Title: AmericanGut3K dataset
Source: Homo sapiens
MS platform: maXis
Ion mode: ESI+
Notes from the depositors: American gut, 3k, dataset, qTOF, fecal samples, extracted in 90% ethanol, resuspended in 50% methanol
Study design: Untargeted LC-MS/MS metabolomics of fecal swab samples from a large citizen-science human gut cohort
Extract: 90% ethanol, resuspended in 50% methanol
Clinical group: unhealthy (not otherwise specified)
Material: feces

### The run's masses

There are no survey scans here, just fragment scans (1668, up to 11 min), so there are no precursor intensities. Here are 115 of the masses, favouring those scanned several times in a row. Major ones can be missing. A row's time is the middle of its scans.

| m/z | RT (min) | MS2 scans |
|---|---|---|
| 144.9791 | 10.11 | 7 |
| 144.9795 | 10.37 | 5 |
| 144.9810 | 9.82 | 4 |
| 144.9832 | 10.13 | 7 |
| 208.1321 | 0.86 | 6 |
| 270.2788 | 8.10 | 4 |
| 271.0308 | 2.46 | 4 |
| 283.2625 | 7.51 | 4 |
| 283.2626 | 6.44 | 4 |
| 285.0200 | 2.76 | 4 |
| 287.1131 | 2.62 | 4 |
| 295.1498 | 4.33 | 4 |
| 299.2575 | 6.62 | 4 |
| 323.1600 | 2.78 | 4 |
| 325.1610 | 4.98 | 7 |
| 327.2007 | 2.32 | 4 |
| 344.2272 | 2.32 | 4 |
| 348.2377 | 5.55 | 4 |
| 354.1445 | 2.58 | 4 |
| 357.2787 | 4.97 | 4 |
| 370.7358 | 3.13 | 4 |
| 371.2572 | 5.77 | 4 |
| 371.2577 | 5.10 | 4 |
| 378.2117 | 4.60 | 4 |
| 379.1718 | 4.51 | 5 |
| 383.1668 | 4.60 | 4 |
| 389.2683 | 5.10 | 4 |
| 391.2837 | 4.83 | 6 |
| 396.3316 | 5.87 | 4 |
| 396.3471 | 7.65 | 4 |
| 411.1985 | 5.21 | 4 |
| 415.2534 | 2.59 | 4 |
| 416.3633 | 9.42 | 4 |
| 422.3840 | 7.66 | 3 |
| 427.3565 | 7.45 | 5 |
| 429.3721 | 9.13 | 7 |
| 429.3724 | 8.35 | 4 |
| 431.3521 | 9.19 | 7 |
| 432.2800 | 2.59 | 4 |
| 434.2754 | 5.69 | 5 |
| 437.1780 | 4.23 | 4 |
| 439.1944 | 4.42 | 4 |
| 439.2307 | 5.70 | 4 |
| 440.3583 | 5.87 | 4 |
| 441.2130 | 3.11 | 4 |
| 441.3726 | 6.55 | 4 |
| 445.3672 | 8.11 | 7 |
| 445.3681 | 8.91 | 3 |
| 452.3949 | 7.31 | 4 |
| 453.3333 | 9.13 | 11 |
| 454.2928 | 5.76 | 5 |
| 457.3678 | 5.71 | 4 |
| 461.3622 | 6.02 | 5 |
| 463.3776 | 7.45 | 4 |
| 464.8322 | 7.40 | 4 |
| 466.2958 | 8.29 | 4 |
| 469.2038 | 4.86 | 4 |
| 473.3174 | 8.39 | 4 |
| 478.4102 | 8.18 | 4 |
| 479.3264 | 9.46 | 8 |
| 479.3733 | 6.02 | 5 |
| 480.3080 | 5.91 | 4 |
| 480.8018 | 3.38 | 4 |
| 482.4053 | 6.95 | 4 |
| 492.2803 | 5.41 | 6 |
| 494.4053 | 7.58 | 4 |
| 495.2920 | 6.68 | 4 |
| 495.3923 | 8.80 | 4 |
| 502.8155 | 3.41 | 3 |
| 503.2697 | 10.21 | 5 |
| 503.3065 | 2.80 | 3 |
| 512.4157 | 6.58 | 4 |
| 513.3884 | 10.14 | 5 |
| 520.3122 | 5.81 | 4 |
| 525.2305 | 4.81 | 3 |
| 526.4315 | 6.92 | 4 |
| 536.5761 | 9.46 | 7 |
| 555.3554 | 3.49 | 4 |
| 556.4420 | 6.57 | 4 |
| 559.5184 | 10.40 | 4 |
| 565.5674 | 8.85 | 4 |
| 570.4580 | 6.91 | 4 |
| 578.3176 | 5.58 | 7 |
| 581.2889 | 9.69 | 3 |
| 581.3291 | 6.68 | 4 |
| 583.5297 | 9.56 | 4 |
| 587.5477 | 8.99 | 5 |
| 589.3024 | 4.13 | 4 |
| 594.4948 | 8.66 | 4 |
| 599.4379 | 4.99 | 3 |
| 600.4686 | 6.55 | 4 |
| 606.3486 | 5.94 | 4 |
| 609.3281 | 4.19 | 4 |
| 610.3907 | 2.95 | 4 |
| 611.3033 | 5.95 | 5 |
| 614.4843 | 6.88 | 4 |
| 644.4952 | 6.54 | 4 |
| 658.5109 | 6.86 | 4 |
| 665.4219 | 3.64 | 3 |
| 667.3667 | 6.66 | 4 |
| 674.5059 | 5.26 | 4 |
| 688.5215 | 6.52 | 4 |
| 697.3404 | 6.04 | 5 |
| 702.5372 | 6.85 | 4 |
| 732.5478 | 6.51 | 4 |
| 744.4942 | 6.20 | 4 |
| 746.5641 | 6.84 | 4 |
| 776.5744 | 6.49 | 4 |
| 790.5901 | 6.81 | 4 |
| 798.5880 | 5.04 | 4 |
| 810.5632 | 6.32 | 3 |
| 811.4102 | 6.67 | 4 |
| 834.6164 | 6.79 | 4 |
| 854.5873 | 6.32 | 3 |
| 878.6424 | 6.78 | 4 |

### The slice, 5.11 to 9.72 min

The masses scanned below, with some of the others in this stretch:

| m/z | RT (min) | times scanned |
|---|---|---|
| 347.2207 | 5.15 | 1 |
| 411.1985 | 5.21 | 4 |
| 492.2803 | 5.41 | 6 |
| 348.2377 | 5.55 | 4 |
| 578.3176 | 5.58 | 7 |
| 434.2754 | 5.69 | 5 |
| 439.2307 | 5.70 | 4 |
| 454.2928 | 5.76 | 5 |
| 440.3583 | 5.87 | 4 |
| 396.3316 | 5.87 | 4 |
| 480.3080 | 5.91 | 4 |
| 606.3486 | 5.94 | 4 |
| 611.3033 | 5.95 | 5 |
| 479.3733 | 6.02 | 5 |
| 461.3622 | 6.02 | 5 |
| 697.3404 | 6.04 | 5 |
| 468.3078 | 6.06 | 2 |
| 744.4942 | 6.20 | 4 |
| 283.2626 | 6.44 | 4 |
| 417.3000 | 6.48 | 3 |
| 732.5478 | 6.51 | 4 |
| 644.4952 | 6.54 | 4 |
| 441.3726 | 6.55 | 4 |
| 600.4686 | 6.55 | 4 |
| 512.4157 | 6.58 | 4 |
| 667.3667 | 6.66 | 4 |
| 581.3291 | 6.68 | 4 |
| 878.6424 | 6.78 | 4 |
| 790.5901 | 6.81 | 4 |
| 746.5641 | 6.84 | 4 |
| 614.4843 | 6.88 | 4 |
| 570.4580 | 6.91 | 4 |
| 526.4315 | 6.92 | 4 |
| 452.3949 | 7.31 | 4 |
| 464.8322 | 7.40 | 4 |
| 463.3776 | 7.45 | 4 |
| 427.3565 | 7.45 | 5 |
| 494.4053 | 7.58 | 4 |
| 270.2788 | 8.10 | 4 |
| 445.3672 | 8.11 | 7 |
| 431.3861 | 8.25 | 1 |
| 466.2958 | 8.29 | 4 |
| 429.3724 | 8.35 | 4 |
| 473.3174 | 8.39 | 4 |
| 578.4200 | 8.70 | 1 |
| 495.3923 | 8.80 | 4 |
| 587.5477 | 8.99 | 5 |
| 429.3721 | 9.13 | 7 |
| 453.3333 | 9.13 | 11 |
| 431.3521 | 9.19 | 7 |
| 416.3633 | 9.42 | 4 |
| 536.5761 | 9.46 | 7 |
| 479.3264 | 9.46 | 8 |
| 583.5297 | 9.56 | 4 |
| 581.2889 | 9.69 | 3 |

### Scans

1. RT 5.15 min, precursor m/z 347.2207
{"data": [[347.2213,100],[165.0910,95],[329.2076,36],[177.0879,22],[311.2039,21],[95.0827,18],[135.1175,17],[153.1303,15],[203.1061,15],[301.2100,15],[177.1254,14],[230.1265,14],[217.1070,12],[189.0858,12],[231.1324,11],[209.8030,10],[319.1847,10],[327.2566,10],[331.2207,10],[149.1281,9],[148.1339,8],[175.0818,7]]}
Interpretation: C21H31O4+; most likely C21H30O4 as [M+H]+. No structure assigned.

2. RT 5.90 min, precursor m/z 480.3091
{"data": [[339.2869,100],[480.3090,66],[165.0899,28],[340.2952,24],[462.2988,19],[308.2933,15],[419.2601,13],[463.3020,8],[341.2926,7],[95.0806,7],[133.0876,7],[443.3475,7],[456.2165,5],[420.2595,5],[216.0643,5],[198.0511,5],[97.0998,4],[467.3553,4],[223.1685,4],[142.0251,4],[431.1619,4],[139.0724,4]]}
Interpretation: [M+H]+ of LPE 18:1, C23H46NO7P (rule-based lipid annotation). Double-bond position and branching are not determined.
Peaks:
- 165.0899 C10H13O2+
- 198.0511 C5H13NO5P+
- 223.1685 C14H23O2+
- 308.2933 C20H38NO+ loss of C3H9O6P
- 339.2869 C21H39O3+ loss of C2H8NO4P
- 462.2988 C23H45NO6P+ loss of H2O
- 480.3090 C23H47NO7P+ precursor

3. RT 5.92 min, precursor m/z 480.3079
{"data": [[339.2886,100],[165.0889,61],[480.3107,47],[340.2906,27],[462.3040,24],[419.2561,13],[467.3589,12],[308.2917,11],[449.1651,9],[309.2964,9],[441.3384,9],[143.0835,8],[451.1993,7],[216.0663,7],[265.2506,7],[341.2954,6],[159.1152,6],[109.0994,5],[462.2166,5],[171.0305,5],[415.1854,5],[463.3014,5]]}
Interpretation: lysophosphatidylethanolamine; LPE 18:1; C23H46NO7P; [M+H]+. The chain is known only by its carbons and double bonds.
Peaks:
- 265.2506 C18H33O+
- 339.2886 C21H39O3+ loss of C2H8NO4P
- 419.2561 C21H40O6P+ loss of C2H7NO
- 480.3107 C23H47NO7P+ precursor

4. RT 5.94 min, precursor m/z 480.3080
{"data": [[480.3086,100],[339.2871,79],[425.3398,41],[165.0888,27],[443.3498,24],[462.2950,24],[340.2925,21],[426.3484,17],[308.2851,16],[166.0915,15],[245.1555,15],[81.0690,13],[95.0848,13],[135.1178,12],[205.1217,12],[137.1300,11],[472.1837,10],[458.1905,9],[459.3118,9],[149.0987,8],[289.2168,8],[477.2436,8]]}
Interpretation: [M+H]+ of LPE 18:1, C23H46NO7P (rule-based lipid annotation).
Peaks:
- 81.0690 C6H9+
- 95.0848 C7H11+
- 205.1217 C13H17O2+
- 339.2871 C21H39O3+ loss of C2H8NO4P
- 462.2950 C23H45NO6P+ loss of H2O
- 480.3086 C23H47NO7P+ precursor

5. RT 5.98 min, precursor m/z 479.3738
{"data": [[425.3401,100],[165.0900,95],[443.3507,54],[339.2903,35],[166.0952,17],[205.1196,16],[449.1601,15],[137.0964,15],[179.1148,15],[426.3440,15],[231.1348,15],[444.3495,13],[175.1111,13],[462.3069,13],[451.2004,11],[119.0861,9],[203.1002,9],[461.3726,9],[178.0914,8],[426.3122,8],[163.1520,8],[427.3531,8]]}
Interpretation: Composition C29H51O5+; not identified further.
Peaks:
- 119.0861 C9H11+
- 137.0964 C9H13O+
- 165.0900 C10H13O2+
- 175.1111 C12H15O+
- 339.2903 C21H39O3+ loss of C8H12O2
- 425.3401 C29H45O2+ loss of 3 H2O
- 443.3507 C29H47O3+ loss of 2 H2O

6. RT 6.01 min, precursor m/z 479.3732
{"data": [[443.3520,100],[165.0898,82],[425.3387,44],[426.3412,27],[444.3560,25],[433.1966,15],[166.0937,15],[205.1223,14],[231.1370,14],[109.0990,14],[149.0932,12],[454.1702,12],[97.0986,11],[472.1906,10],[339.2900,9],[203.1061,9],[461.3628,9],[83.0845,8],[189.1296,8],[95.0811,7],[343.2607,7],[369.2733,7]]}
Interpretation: C29H51O5+; most likely C29H50O5 as [M+H]+. No structure assigned.
Peaks:
- 83.0845 C6H11+
- 165.0898 C10H13O2+
- 203.1061 C13H15O2+
- 205.1223 C13H17O2+
- 231.1370 C15H19O2+
- 339.2900 C21H39O3+ loss of C8H12O2
- 425.3387 C29H45O2+ loss of 3 H2O
- 443.3520 C29H47O3+ loss of 2 H2O
- 461.3628 C29H49O4+ loss of H2O
Ranked candidates for C29H50O5 [M+H]+:
- Cc1c(C)c2c(c(C)c1O)CCC(C)(CCCC(C)CCCC(C)(O)CCC(O)C(C)(C)O)O2 (0.29)
- Cc1c(C)c2c(c(C)c1O)CCC(C)(CCCC(CO)CCCC(CO)CCCC(C)CO)O2 (0.07)
- CCC(O)C(O)CCC(C)(O)CCCC(C)CCCC1(C)CCc2c(C)c(O)c(C)c(C)c2O1 (0.06)
- something else (0.58)

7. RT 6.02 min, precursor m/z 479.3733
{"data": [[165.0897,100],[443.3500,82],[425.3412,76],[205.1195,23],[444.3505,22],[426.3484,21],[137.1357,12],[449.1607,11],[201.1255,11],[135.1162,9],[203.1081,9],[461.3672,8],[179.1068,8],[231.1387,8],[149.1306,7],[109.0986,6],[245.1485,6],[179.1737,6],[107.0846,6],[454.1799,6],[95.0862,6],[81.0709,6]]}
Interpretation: C29H51O5+; most likely C29H50O5 as [M+H]+. No structure assigned.
Peaks:
- 95.0862 C7H11+
- 107.0846 C8H11+
- 135.1162 C10H15+
- 165.0897 C10H13O2+
- 179.1068 C11H15O2+
- 231.1387 C15H19O2+
- 425.3412 C29H45O2+ loss of 3 H2O
- 426.3484 C29H46O2+•
- 443.3500 C29H47O3+ loss of 2 H2O
Ranked candidates for C29H50O5 [M+H]+:
- Cc1c(C)c2c(c(C)c1O)CCC(C)(CCCC(C)CCCC(C)(O)CCC(O)C(C)(C)O)O2 (0.29)
- Cc1c(C)c2c(c(C)c1O)CCC(C)(CCCC(CO)CCCC(CO)CCCC(C)CO)O2 (0.07)
- CCC(O)C(O)CCC(C)(O)CCCC(C)CCCC1(C)CCc2c(C)c(O)c(C)c(C)c2O1 (0.06)
- something else (0.58)

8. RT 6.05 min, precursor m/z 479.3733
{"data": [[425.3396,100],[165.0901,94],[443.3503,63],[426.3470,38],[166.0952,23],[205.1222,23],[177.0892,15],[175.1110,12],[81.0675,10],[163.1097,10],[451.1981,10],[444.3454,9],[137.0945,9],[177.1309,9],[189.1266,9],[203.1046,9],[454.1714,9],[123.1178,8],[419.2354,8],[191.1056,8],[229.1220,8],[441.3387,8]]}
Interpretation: C29H51O5+; most likely C29H50O5 as [M+H]+. No structure assigned.
Peaks:
- 165.0901 C10H13O2+
- 175.1110 C12H15O+
- 189.1266 C13H17O+
- 191.1056 C12H15O2+
- 205.1222 C13H17O2+
- 229.1220 C15H17O2+
- 425.3396 C29H45O2+ loss of 3 H2O
- 426.3470 C29H46O2+•
- 443.3503 C29H47O3+ loss of 2 H2O
Ranked candidates for C29H50O5 [M+H]+:
- Cc1c(C)c2c(c(C)c1O)CCC(C)(CCCC(C)CCCC(C)(O)CCC(O)C(C)(C)O)O2 (0.29)
- Cc1c(C)c2c(c(C)c1O)CCC(C)(CCCC(CO)CCCC(CO)CCCC(C)CO)O2 (0.07)
- CCC(O)C(O)CCC(C)(O)CCCC(C)CCCC1(C)CCc2c(C)c(O)c(C)c(C)c2O1 (0.06)
- something else (0.58)

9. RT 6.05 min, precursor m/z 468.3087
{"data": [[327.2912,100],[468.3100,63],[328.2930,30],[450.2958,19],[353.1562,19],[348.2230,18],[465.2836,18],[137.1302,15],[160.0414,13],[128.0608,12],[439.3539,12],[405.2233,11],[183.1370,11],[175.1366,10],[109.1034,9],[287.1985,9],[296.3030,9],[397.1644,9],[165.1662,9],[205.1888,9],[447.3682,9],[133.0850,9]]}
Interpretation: [M+H]+ of LPE 17:0, C22H46NO7P (rule-based lipid annotation). The spectrum gives chain length, not branching or attachment site.
Peaks:
- 128.0608 C10H8+•
- 133.0850 C6H13O3+
- 183.1370 C11H19O2+
- 287.1985 C19H27O2+
- 450.2958 C22H45NO6P+ loss of H2O
- 468.3100 C22H47NO7P+ precursor

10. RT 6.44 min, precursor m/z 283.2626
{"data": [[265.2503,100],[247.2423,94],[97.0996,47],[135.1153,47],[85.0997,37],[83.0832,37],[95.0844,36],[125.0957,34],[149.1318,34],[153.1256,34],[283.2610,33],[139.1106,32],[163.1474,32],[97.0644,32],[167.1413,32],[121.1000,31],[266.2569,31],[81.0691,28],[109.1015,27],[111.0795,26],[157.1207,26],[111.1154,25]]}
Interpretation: Composition C18H35O2+; not identified further.
Peaks:
- 81.0691 C6H9+
- 95.0844 C7H11+ loss of C11H24O2
- 97.0644 C6H9O+ loss of C12H26O
- 109.1015 C8H13+ loss of C10H22O2
- 111.0795 C7H11O+ loss of C11H24O
- 121.1000 C9H13+
- 125.0957 C8H13O+ loss of C10H22O
- 139.1106 C9H15O+ loss of C9H20O
- 149.1318 C11H17+
- 247.2423 C18H31+ loss of 2 H2O
- 265.2503 C18H33O+ loss of H2O
- 283.2610 C18H35O2+ precursor

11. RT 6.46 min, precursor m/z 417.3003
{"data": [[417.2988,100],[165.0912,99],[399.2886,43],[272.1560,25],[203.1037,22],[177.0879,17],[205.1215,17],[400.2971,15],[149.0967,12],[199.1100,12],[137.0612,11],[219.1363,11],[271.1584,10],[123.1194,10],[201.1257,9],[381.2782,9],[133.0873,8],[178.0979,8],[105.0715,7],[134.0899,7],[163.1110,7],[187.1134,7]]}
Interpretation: Composition C26H41O4+; not identified further.
Peaks:
- 149.0967 C10H13O+
- 163.1110 C11H15O+
- 165.0912 C10H13O2+
- 201.1257 C14H17O+
- 205.1215 C13H17O2+
- 219.1363 C14H19O2+ loss of C12H22O2
- 381.2782 C26H37O2+ loss of 2 H2O
- 399.2886 C26H39O3+ loss of H2O
- 400.2971 C26H40O3+•
- 417.2988 C26H41O4+ precursor
Ranked candidates for C26H40O4 [M+H]+:
- CC(C)=CCCC(C)=CCOCCOCC1(C)CCc2c(C)c(O)c(C)c(C)c2O1 (0.18)
- CC(=CCCCCC(C)C(=O)O)CCCC1(C)CCc2c(C)c(O)c(C)c(C)c2O1 (0.14)
- something else (0.68)

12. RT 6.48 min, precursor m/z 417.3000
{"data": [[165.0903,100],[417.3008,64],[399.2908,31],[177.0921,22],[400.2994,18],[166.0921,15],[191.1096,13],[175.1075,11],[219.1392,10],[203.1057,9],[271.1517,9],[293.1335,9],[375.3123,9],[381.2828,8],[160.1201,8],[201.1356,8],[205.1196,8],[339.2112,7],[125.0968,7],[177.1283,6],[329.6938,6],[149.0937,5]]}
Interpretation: Composition C26H41O4+; not identified further.
Peaks:
- 125.0968 C8H13O+
- 165.0903 C10H13O2+
- 203.1057 C13H15O2+
- 399.2908 C26H39O3+ loss of H2O
- 417.3008 C26H41O4+ precursor
Ranked candidates for C26H40O4 [M+H]+:
- CC(=CCCCCC(C)C(=O)O)CCCC1(C)CCc2c(C)c(O)c(C)c(C)c2O1 (0.15)
- CC(C)=CCCC(C)=CCOCCOCC1(C)CCc2c(C)c(O)c(C)c(C)c2O1 (0.11)
- something else (0.74)

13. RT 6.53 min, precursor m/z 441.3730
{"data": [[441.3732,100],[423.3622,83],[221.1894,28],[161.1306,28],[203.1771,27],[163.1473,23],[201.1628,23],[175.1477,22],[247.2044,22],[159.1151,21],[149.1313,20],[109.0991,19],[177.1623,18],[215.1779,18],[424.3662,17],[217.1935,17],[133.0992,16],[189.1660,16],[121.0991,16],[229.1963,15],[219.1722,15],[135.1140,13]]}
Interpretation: Composition C30H49O2+; not identified further.
Peaks:
- 149.1313 C11H17+
- 163.1473 C12H19+
- 175.1477 C13H19+
- 177.1623 C13H21+
- 201.1628 C15H21+
- 215.1779 C16H23+
- 217.1935 C16H25+
- 221.1894 C15H25O+
- 247.2044 C17H27O+ loss of C13H22O
- 423.3622 C30H47O+ loss of H2O
- 441.3732 C30H49O2+ precursor

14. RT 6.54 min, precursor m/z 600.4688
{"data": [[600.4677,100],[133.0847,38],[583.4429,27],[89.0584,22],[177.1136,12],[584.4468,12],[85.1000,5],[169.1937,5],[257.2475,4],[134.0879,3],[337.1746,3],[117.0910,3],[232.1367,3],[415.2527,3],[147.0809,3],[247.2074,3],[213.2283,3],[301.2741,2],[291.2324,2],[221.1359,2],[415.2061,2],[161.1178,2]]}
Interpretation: Composition C30H66NO10+; not identified further.
Peaks:
- 85.1000 C6H13+
- 117.0910 C6H13O2+
- 133.0847 C6H13O3+
- 147.0809 C10H11O+
- 161.1178 C8H17O3+
- 169.1937 C12H25+
- 257.2475 C16H33O2+
- 291.2324 C19H31O2+
- 301.2741 C18H37O3+
- 415.2527 C18H39O10+ loss of C12H27N
- 583.4429 C30H63O10+ loss of NH3
- 600.4677 C30H66NO10+ precursor

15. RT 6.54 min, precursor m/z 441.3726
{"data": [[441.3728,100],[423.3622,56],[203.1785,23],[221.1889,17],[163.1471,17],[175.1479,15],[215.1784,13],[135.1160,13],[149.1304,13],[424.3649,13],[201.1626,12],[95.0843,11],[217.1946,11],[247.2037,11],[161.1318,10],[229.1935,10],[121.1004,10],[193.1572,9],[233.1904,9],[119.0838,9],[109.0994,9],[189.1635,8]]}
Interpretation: Composition C30H49O2+; not identified further.
Peaks:
- 95.0843 C7H11+
- 121.1004 C9H13+
- 135.1160 C10H15+
- 161.1318 C12H17+
- 163.1471 C12H19+
- 175.1479 C13H19+
- 189.1635 C14H21+
- 193.1572 C13H21O+
- 201.1626 C15H21+
- 203.1785 C15H23+
- 215.1784 C16H23+
- 217.1946 C16H25+
- 221.1889 C15H25O+
- 229.1935 C17H25+
- 233.1904 C16H25O+
- 247.2037 C17H27O+ loss of C13H22O
- 423.3622 C30H47O+ loss of H2O
- 441.3728 C30H49O2+ precursor

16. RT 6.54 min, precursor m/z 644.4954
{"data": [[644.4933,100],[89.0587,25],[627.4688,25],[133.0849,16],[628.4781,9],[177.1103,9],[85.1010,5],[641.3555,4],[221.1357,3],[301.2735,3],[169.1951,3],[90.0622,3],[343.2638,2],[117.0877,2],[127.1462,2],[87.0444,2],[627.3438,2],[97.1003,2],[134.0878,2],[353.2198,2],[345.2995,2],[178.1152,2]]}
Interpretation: C32H70NO11+; most likely C32H66O11 as [M+NH4]+. No structure assigned. Class: Organooxygen compounds.
Peaks:
- 85.1010 C6H13+
- 87.0444 C4H7O2+
- 89.0587 C4H9O2+
- 97.1003 C7H13+
- 133.0849 C6H13O3+
- 169.1951 C12H25+
- 301.2735 C18H37O3+
- 343.2638 C23H35O2+
- 345.2995 C20H41O4+
- 627.4688 C32H67O11+ loss of NH3
- 644.4933 C32H70NO11+ precursor
Ranked candidates for C32H66O11 [M+NH4]+:
- CCCCCCCCCCCCOCCOCCOCCOCCOCCOCCOCCOCCOCCOCCO (0.51)
- something else (0.49)

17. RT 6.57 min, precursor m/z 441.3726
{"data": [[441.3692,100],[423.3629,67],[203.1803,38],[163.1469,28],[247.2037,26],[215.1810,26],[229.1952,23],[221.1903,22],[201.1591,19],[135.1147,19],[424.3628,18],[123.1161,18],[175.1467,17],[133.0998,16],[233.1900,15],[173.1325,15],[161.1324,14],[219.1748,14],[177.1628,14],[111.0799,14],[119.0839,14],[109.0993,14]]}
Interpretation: Composition C30H49O2+; not identified further.
Peaks:
- 111.0799 C7H11O+
- 123.1161 C9H15+
- 161.1324 C12H17+
- 163.1469 C12H19+
- 173.1325 C13H17+
- 175.1467 C13H19+
- 177.1628 C13H21+
- 203.1803 C15H23+
- 219.1748 C15H23O+
- 221.1903 C15H25O+
- 229.1952 C17H25+
- 233.1900 C16H25O+
- 247.2037 C17H27O+ loss of C13H22O
- 423.3629 C30H47O+ loss of H2O
- 441.3692 C30H49O2+ precursor

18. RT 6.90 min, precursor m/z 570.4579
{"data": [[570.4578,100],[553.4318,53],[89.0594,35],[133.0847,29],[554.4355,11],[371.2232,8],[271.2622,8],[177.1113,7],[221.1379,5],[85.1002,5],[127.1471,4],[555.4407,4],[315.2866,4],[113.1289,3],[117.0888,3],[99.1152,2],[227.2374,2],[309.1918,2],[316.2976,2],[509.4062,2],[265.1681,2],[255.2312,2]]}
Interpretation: C29H64NO9+; most likely C29H60O9 as [M+NH4]+. No structure assigned.
Peaks:
- 85.1002 C6H13+
- 89.0594 C4H9O2+
- 127.1471 C9H19+
- 133.0847 C6H13O3+
- 221.1379 C10H21O5+
- 227.2374 C15H31O+
- 271.2622 C17H35O2+
- 553.4318 C29H61O9+ loss of NH3
Ranked candidates for C29H60O9 [M+NH4]+:
- CCCCCCCCCCCCCOCCOCCOCCOCCOCCOCCOCCOCCO (0.33)
- CC(C)CCCCCCCCCCOCCOCCOCCOCCOCCOCCOCCOCCO (0.07)
- something else (0.60)

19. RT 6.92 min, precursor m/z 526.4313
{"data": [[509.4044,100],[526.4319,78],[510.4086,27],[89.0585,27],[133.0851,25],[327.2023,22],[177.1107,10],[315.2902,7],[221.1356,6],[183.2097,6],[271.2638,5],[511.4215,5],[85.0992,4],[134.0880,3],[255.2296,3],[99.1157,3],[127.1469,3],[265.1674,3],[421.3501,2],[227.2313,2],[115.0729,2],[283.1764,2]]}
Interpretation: C27H60NO8+; most likely C27H56O8 as [M+NH4]+. No structure assigned.
Peaks:
- 183.2097 C13H27+
- 271.2638 C17H35O2+
- 327.2023 C14H31O8+ loss of C13H29N
- 509.4044 C27H57O8+ loss of NH3
- 526.4319 C27H60NO8+ precursor
Ranked candidates for C27H56O8 [M+NH4]+:
- CCCCCCCCCCCCCOCCOCCOCCOCCOCCOCCOCCO (0.23)
- CC(C)CCCCCCCCCCOCCOCCOCCOCCOCCOCCOCCO (0.16)
- something else (0.61)

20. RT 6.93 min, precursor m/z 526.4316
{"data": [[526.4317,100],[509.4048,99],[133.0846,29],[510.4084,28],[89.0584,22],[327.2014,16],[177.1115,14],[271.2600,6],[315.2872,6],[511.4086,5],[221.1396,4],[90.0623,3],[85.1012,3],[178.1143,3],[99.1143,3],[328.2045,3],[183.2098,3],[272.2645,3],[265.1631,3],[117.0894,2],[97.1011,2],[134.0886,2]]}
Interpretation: C27H60NO8+; most likely C27H56O8 as [M+NH4]+. No structure assigned. Class: Organooxygen compounds.
Peaks:
- 327.2014 C14H31O8+ loss of C13H29N
- 509.4048 C27H57O8+ loss of NH3
- 526.4317 C27H60NO8+ precursor
Ranked candidates for C27H56O8 [M+NH4]+:
- CCCCCCCCCCCCCOCCOCCOCCOCCOCCOCCOCCO (0.23)
- CC(C)CCCCCCCCCCOCCOCCOCCOCCOCCOCCOCCO (0.16)
- something else (0.61)

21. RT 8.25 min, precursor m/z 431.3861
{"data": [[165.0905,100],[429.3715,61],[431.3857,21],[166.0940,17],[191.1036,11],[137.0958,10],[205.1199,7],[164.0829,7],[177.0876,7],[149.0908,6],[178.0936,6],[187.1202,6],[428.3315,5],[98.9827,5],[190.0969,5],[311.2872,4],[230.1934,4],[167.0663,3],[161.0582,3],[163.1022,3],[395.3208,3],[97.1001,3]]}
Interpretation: Fragments with one fitting formula: 149.0908 C5H13N2O3+. Tentative formulas, best first: C29H51O2+, score 0.15. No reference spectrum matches.

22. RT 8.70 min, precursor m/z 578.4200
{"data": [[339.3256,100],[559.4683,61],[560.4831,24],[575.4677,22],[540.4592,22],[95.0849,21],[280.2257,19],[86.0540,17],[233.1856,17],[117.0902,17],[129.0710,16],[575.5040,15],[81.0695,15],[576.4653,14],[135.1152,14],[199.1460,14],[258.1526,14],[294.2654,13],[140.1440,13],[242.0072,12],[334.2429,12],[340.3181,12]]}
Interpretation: Fragments with one fitting formula: 140.1440 C9H18N+, 95.0849 C7H11+, 81.0695 C6H9+. Formula: undetermined. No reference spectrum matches.

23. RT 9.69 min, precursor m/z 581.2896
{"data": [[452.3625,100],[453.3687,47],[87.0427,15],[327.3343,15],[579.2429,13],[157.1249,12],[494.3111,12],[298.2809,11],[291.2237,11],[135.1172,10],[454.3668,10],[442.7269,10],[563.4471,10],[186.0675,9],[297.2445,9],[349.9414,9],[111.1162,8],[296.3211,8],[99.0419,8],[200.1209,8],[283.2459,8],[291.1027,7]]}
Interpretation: Fragments with one fitting formula: 135.1172 C10H15+, 111.1162 C8H15+. Formula: undetermined. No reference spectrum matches.

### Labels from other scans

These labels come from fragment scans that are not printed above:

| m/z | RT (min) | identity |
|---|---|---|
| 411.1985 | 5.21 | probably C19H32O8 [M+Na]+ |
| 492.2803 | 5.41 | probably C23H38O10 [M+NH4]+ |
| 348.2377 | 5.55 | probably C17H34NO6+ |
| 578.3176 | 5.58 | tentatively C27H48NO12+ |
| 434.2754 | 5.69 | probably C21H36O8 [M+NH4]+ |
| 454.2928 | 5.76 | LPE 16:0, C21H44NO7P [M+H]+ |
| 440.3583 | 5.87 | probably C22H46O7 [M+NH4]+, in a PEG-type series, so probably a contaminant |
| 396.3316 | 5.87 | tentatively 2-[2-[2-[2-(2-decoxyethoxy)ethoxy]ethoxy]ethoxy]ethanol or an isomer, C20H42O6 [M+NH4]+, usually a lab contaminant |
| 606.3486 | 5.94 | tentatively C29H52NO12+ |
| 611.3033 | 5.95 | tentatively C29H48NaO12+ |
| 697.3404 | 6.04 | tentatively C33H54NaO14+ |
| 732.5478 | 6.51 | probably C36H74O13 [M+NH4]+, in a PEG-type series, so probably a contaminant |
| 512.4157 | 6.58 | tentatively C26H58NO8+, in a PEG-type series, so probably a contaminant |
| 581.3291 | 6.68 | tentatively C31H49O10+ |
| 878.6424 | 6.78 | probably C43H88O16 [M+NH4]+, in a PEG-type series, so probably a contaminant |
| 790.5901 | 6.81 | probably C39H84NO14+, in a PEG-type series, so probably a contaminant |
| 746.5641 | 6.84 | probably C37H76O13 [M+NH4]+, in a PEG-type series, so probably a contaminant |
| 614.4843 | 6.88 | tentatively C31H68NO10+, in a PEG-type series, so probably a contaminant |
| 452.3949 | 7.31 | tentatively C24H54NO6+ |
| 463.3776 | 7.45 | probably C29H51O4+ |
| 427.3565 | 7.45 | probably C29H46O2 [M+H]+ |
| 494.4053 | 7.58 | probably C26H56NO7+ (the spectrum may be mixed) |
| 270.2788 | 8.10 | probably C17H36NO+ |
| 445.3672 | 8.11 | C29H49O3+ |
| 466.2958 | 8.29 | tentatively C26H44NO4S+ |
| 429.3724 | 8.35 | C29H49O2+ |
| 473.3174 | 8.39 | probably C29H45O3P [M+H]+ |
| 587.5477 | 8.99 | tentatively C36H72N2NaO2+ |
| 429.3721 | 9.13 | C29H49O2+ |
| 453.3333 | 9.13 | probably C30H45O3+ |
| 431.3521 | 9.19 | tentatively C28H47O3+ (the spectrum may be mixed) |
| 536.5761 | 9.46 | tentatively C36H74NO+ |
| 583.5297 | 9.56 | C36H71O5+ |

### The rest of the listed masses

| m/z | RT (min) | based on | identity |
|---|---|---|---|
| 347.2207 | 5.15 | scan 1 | probably C21H30O4 [M+H]+ |
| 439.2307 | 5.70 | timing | probably [M+Na]+ of the molecule that gives 434.2754 (C21H36O8) |
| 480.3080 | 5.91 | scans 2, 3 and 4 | LPE 18:1, C23H46NO7P [M+H]+ |
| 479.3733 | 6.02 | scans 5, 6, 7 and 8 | probably C29H50O5 [M+H]+ |
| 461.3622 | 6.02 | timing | probably [M+H-H2O]+ of the molecule that gives 479.3733 (C29H50O5) |
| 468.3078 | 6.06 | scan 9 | LPE 17:0, C22H46NO7P [M+H]+ |
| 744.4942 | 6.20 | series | probably an ethoxylated polymer, one of a series 44.026 Da apart in neutral mass |
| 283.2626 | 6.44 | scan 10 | C18H35O2+ |
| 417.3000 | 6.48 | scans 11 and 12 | C26H41O4+ |
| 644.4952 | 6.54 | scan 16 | probably C32H66O11 [M+NH4]+, in a PEG-type series, so probably a contaminant |
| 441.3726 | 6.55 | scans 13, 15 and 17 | C30H49O2+ |
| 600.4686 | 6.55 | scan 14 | C30H66NO10+, in a PEG-type series, so probably a contaminant |
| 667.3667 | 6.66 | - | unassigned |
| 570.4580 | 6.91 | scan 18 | probably C29H60O9 [M+NH4]+, in a PEG-type series, so probably a contaminant |
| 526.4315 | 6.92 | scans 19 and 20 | probably C27H56O8 [M+NH4]+, in a PEG-type series, so probably a contaminant |
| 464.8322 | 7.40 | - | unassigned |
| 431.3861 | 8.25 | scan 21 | unassigned |
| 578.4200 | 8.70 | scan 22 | unassigned |
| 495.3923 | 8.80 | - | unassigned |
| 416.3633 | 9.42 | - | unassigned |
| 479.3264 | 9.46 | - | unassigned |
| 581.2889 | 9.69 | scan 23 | unassigned |

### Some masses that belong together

- At 5.69 min, 2 masses probably come from one molecule, C21H36O8: 434.2754 [M+NH4]+ and 439.2307 [M+Na]+.
- At 6.02 min, 2 masses probably come from one molecule, C29H50O5: 479.3733 [M+H]+ and 461.3622 [M+H-H2O]+.